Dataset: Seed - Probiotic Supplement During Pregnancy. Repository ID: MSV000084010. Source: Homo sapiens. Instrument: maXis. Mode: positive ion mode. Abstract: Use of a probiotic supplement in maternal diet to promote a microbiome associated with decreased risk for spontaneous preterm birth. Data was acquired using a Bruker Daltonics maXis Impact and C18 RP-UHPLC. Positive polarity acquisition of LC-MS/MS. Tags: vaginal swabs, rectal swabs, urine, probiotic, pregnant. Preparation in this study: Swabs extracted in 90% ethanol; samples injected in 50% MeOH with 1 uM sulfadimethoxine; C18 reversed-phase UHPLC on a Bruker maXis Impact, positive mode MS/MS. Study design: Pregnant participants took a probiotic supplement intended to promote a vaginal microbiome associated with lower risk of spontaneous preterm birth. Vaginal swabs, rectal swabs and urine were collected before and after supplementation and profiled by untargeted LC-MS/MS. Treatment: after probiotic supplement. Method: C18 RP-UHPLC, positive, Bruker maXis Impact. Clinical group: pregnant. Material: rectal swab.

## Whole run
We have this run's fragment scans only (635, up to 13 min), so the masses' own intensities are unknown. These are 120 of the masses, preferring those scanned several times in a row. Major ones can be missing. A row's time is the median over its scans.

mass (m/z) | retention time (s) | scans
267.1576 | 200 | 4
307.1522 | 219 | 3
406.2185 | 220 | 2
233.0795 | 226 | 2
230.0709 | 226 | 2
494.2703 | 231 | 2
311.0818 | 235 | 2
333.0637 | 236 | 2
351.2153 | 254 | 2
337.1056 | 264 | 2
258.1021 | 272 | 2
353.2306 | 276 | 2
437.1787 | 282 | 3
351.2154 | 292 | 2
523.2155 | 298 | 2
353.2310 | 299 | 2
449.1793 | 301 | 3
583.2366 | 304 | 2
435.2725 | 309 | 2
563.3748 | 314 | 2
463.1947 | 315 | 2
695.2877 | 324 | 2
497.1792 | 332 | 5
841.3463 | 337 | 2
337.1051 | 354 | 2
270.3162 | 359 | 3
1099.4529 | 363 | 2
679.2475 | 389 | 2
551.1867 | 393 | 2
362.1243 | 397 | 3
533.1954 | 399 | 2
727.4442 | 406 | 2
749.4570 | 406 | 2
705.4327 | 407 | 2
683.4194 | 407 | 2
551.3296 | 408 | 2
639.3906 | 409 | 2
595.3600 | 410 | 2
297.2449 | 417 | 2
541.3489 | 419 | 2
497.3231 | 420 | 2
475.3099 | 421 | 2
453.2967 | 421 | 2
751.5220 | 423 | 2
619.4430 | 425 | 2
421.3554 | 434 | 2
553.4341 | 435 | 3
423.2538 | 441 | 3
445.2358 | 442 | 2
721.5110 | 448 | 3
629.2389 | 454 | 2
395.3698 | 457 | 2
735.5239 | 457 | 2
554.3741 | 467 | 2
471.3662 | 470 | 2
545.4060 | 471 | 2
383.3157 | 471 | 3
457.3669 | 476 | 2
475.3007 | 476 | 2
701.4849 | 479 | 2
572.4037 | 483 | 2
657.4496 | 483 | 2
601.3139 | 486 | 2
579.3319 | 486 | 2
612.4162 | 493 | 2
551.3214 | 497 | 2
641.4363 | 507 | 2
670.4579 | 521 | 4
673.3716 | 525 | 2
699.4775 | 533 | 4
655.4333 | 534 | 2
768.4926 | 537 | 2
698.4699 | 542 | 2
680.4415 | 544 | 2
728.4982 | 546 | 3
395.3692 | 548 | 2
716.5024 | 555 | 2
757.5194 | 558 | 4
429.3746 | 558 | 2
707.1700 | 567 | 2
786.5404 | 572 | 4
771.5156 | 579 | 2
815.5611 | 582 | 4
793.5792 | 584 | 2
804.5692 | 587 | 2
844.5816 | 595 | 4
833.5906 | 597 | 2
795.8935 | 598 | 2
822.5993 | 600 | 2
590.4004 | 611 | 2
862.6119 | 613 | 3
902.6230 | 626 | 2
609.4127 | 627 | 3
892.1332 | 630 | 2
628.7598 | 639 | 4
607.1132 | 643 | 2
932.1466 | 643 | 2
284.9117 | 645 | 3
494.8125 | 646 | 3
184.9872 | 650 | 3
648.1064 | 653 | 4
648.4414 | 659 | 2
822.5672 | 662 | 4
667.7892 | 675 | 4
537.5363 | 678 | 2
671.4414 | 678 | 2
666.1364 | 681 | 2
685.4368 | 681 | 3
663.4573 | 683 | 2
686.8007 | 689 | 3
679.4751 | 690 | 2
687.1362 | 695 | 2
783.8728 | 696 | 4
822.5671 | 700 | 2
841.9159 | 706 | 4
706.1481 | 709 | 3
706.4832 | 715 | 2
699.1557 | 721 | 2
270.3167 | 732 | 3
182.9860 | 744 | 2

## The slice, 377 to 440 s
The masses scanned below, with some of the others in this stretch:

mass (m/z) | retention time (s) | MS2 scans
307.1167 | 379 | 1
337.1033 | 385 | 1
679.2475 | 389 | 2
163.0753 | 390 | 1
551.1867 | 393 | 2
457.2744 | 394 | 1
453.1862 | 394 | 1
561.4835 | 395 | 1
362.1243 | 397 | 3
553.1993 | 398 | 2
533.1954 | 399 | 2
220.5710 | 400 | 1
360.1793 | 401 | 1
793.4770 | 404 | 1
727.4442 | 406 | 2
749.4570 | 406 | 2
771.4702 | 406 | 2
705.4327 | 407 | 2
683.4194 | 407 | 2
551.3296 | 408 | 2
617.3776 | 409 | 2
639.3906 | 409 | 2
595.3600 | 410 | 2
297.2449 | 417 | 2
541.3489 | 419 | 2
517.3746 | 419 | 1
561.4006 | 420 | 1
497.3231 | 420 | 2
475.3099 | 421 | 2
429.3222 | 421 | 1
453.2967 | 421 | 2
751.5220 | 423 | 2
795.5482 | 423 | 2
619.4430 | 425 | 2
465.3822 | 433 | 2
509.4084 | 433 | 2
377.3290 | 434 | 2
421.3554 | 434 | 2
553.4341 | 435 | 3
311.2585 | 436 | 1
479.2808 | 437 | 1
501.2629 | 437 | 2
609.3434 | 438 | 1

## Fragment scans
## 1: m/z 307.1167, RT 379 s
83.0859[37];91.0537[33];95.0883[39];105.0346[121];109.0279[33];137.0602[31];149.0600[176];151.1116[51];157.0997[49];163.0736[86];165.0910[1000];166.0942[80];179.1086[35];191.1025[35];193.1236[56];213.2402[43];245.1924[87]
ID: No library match. No confident formula.

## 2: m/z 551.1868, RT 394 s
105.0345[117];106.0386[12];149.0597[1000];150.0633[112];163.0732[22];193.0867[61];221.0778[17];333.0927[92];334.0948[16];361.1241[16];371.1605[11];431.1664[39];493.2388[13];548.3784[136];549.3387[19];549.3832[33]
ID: Ion C30H31O10+, likely [M+H]+ of C30H30O10; structure open. Class: Benzene and substituted derivatives. This scan alone may not settle the call.
Ranked candidates for C30H30O10 [M+H]+:
O=C(OCCOCCOC(=O)c1ccccc1C(=O)OCCOCCOC(=O)c1ccccc1)c1ccccc1 (in silico): 19%
not listed: 81%
Annotated peaks:
193.0867: C11H13O3+
149.0597: C9H9O2+
105.0345: C7H5O+

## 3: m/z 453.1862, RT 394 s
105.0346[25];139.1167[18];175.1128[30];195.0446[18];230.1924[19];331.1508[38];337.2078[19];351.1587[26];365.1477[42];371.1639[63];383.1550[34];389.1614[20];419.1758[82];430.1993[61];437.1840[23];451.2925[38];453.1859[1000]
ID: Ion formula probably C24H30NaO7+. This scan alone may not settle the call.
Annotated peaks:
453.1859: C24H30NaO7+ precursor
195.0446: C13H7O2+
175.1128: C12H15O+
105.0346: C7H5O+

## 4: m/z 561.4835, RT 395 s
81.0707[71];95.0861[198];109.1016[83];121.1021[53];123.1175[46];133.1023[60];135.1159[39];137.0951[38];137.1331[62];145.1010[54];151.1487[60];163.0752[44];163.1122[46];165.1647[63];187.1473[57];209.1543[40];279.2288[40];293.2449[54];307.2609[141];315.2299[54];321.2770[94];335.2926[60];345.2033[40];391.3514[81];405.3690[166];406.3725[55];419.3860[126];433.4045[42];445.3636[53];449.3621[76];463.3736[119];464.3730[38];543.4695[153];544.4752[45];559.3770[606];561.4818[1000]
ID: Ion formula probably C36H65O4+. Class: Fatty Acyls. This scan alone may not settle the call.
Annotated peaks:
463.3736: C29H51O4+
449.3621: C28H49O4+
445.3636: C29H49O3+
433.4045: C29H53O2+
419.3860: C28H51O2+
405.3690: C27H49O2+
335.2926: C22H39O2+
321.2770: C21H37O2+
307.2609: C20H35O2+
293.2449: C19H33O2+
209.1543: C13H21O2+
187.1473: C14H19+
165.1647: C12H21+
163.1122: C11H15O+
163.0752: C10H11O2+
151.1487: C11H19+
145.1010: C11H13+
137.1331: C10H17+
137.0951: C9H13O+
135.1159: C10H15+
133.1023: C10H13+
123.1175: C9H15+
121.1021: C9H13+
109.1016: C8H13+
95.0861: C7H11+
81.0707: C6H9+

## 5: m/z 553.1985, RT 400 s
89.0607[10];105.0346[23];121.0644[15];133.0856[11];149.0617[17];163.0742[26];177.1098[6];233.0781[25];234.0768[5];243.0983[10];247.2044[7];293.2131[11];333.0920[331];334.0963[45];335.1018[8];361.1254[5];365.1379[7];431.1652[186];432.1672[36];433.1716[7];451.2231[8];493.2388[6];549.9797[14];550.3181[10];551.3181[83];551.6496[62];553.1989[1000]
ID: Ion formula probably C28H34NaO10+. This scan alone may not settle the call.
Ranked candidates for C28H34O10 [M+Na]+:
bis[2-(2-benzoyloxyethoxy)ethyl] hexanedioate, O=C(CCCCC(=O)OCCOCCOC(=O)c1ccccc1)OCCOCCOC(=O)c1ccccc1: 34%
not listed: 66%
Annotated peaks:
553.1989: C28H34NaO10+ precursor
431.1652: C21H28NaO8+
333.0920: C15H18NaO7+
233.0781: C11H14NaO4+
149.0617: C9H9O2+
105.0346: C7H5O+

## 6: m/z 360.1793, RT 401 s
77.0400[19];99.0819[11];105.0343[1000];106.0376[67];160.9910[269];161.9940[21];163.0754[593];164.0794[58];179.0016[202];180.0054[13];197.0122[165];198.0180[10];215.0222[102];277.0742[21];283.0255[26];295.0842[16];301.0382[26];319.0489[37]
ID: [M+NH4]+ of C20H22O5; best candidate, uncertain: Di(propylene glycol) dibenzoate, CC(COCC(C)OC(=O)c1ccccc1)OC(=O)c1ccccc1. Class: Benzene and substituted derivatives.
Ranked candidates for C20H22O5 [M+NH4]+:
Di(propylene glycol) dibenzoate, CC(COCC(C)OC(=O)c1ccccc1)OC(=O)c1ccccc1: 59%
2-(2-benzoyloxypropoxy)propyl benzoate, CC(COC(=O)c1ccccc1)OCC(C)OC(=O)c1ccccc1: 14%
2-(1-benzoyloxypropan-2-yloxy)propyl benzoate, CC(COC(=O)c1ccccc1)OC(C)COC(=O)c1ccccc1: 6%
3-(3-benzoyloxypropoxy)propyl benzoate, O=C(OCCCOCCCOC(=O)c1ccccc1)c1ccccc1: 4%
not listed: 17%
Annotated peaks:
163.0754: C10H11O2+
105.0343: C7H5O+

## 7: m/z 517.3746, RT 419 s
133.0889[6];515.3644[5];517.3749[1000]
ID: Ion formula probably C26H54NaO8+. This scan alone may not settle the call.

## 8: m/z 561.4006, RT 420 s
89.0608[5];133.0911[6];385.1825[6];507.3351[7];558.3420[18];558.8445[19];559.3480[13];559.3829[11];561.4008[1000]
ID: Ion formula probably C28H58NaO9+. This scan alone may not settle the call.

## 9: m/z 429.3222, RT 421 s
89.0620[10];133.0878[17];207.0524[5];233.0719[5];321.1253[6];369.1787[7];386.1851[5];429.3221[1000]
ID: Ion formula probably C24H45O6+. This scan alone may not settle the call.

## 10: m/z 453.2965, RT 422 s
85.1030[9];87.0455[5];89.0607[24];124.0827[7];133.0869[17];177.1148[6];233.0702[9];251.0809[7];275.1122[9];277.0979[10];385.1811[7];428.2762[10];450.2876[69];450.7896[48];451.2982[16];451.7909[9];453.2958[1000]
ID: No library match. No confident formula. Low-mass fragments fit 89.0607 C4H9O2+, 87.0455 C4H7O2+, 85.1030 C6H13+. Possible markers: 89.0607 (polyethylene glycol unit).

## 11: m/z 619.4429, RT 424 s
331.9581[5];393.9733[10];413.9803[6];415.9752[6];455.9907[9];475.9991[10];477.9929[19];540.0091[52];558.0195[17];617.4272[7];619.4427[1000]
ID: Composition C31H64NaO10+; not identified further. This ion alone may not settle the call.

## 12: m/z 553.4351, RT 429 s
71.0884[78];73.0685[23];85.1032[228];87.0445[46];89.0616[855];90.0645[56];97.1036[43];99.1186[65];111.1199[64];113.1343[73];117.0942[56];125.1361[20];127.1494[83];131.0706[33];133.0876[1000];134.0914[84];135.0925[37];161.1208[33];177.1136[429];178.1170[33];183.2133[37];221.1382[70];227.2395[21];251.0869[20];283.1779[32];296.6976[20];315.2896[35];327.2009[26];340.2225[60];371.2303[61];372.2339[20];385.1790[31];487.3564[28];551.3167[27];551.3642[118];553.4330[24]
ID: Ion C29H61O9+, likely [M+H]+ of C29H60O9; structure open. This scan alone may not settle the call.
Ranked candidates for C29H60O9 [M+H]+:
CCCCCCCCCCCCCOCCOCCOCCOCCOCCOCCOCCOCCO: 29%
CC(C)CCCCCCCCCCOCCOCCOCCOCCOCCOCCOCCOCCO: 4%
not listed: 67%
Annotated peaks:
553.4330: C29H61O9+ precursor
371.2303: C16H35O9+
221.1382: C10H21O5+
177.1136: C8H17O4+
133.0876: C6H13O3+
127.1494: C9H19+
113.1343: C8H17+
99.1186: C7H15+
89.0616: C4H9O2+
87.0445: C4H7O2+
85.1032: C6H13+

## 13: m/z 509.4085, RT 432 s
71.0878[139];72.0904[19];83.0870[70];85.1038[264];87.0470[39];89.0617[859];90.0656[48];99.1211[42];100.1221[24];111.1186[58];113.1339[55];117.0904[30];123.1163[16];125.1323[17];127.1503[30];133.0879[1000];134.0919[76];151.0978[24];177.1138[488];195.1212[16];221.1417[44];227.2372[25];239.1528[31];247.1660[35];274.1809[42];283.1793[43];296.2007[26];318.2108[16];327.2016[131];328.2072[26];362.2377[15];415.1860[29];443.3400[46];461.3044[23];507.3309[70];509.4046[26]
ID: Ion formula probably C27H57O8+.
Ranked candidates for C27H56O8 [M+H]+:
CCCCCCCCCCCCCOCCOCCOCCOCCOCCOCCOCCO: 21%
CC(C)CCCCCCCCCCOCCOCCOCCOCCOCCOCCOCCO: 4%
not listed: 75%
Annotated peaks:
509.4046: C27H57O8+ precursor
443.3400: C25H47O6+
327.2016: C14H31O8+
113.1339: C8H17+
111.1186: C8H15+
83.0870: C6H11+

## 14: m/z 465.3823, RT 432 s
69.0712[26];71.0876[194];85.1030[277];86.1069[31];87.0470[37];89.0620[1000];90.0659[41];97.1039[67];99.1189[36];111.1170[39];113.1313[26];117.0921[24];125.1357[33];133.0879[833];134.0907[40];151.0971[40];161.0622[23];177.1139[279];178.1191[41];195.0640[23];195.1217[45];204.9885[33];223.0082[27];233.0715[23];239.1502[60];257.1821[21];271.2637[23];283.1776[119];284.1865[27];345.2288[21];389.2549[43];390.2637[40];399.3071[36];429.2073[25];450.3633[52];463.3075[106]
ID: Composition C25H53O7+; not identified further. Class: Organooxygen compounds.
Annotated peaks:
283.1776: C12H27O7+
239.1502: C10H23O6+
195.1217: C8H19O5+
85.1030: C6H13+

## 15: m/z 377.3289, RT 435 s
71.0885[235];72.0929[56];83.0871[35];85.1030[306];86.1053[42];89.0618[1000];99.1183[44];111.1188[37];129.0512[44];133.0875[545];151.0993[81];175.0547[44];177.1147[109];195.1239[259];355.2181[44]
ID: Ion C21H45O5+, likely [M+H]+ of C21H44O5; structure open. Some main peaks are unassigned, so the spectrum may be mixed.

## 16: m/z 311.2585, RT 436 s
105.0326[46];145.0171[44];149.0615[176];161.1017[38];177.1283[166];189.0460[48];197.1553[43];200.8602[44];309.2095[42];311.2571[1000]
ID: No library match. Tentative formulas, best first: C19H35O3+, score 0.25.

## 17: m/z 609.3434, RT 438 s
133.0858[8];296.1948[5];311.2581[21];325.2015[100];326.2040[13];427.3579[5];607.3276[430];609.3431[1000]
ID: Ion formula probably C34H50NaO8+.

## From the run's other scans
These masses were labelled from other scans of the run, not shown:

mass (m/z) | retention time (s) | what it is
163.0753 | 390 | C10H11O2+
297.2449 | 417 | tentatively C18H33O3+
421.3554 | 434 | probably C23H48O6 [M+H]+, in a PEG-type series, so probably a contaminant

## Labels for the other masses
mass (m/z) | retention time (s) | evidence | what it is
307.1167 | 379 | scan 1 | not assigned
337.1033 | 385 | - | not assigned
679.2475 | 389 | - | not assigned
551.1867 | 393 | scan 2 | probably C30H30O10 [M+H]+
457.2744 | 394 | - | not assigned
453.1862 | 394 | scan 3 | tentatively C24H30NaO7+
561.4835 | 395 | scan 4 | tentatively C36H65O4+
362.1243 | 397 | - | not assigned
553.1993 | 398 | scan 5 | tentatively C28H34NaO10+
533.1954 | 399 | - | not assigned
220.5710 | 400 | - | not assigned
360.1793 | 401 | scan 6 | tentatively Di(propylene glycol) dibenzoate, C20H22O5 [M+NH4]+, usually a lab contaminant
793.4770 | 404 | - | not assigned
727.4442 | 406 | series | likely a PEG-type polymer or detergent, one of a series 44.026 Da apart in neutral mass
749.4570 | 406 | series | likely a PEG-type polymer or detergent, one of a series 44.026 Da apart in neutral mass
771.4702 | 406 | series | likely a PEG-type polymer or detergent, one of a series 44.026 Da apart in neutral mass
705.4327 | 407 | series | likely a PEG-type polymer or detergent, one of a series 44.026 Da apart in neutral mass
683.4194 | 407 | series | likely a PEG-type polymer or detergent, one of a series 44.026 Da apart in neutral mass
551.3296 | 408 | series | likely a PEG-type polymer or detergent, one of a series 44.026 Da apart in neutral mass
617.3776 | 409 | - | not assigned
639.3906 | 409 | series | likely a PEG-type polymer or detergent, one of a series 44.026 Da apart in neutral mass
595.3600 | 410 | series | likely a PEG-type polymer or detergent, one of a series 44.026 Da apart in neutral mass
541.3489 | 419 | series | likely a PEG-type polymer or detergent, one of a series 44.026 Da apart in neutral mass
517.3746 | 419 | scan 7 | tentatively C26H54NaO8+
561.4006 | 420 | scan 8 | tentatively C28H58NaO9+
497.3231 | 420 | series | likely a PEG-type polymer or detergent, one of a series 44.026 Da apart in neutral mass
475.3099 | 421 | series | likely a PEG-type polymer or detergent, one of a series 44.026 Da apart in neutral mass
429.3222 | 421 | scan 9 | tentatively C24H45O6+
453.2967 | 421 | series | likely a PEG-type polymer or detergent, one of a series 44.026 Da apart in neutral mass
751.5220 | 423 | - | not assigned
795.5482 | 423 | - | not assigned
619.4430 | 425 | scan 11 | probably C31H64NaO10+
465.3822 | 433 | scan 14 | C25H53O7+, in a PEG-type series, so probably a contaminant
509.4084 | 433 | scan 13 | tentatively C27H57O8+, in a PEG-type series, so probably a contaminant
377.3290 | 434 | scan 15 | probably C21H44O5 [M+H]+ (the spectrum may be mixed), in a PEG-type series, so probably a contaminant
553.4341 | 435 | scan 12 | probably C29H60O9 [M+H]+, in a PEG-type series, so probably a contaminant
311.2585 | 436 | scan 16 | not assigned
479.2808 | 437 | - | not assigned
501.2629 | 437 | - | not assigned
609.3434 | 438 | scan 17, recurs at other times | tentatively C34H50NaO8+ (perhaps background, or a peak's tail)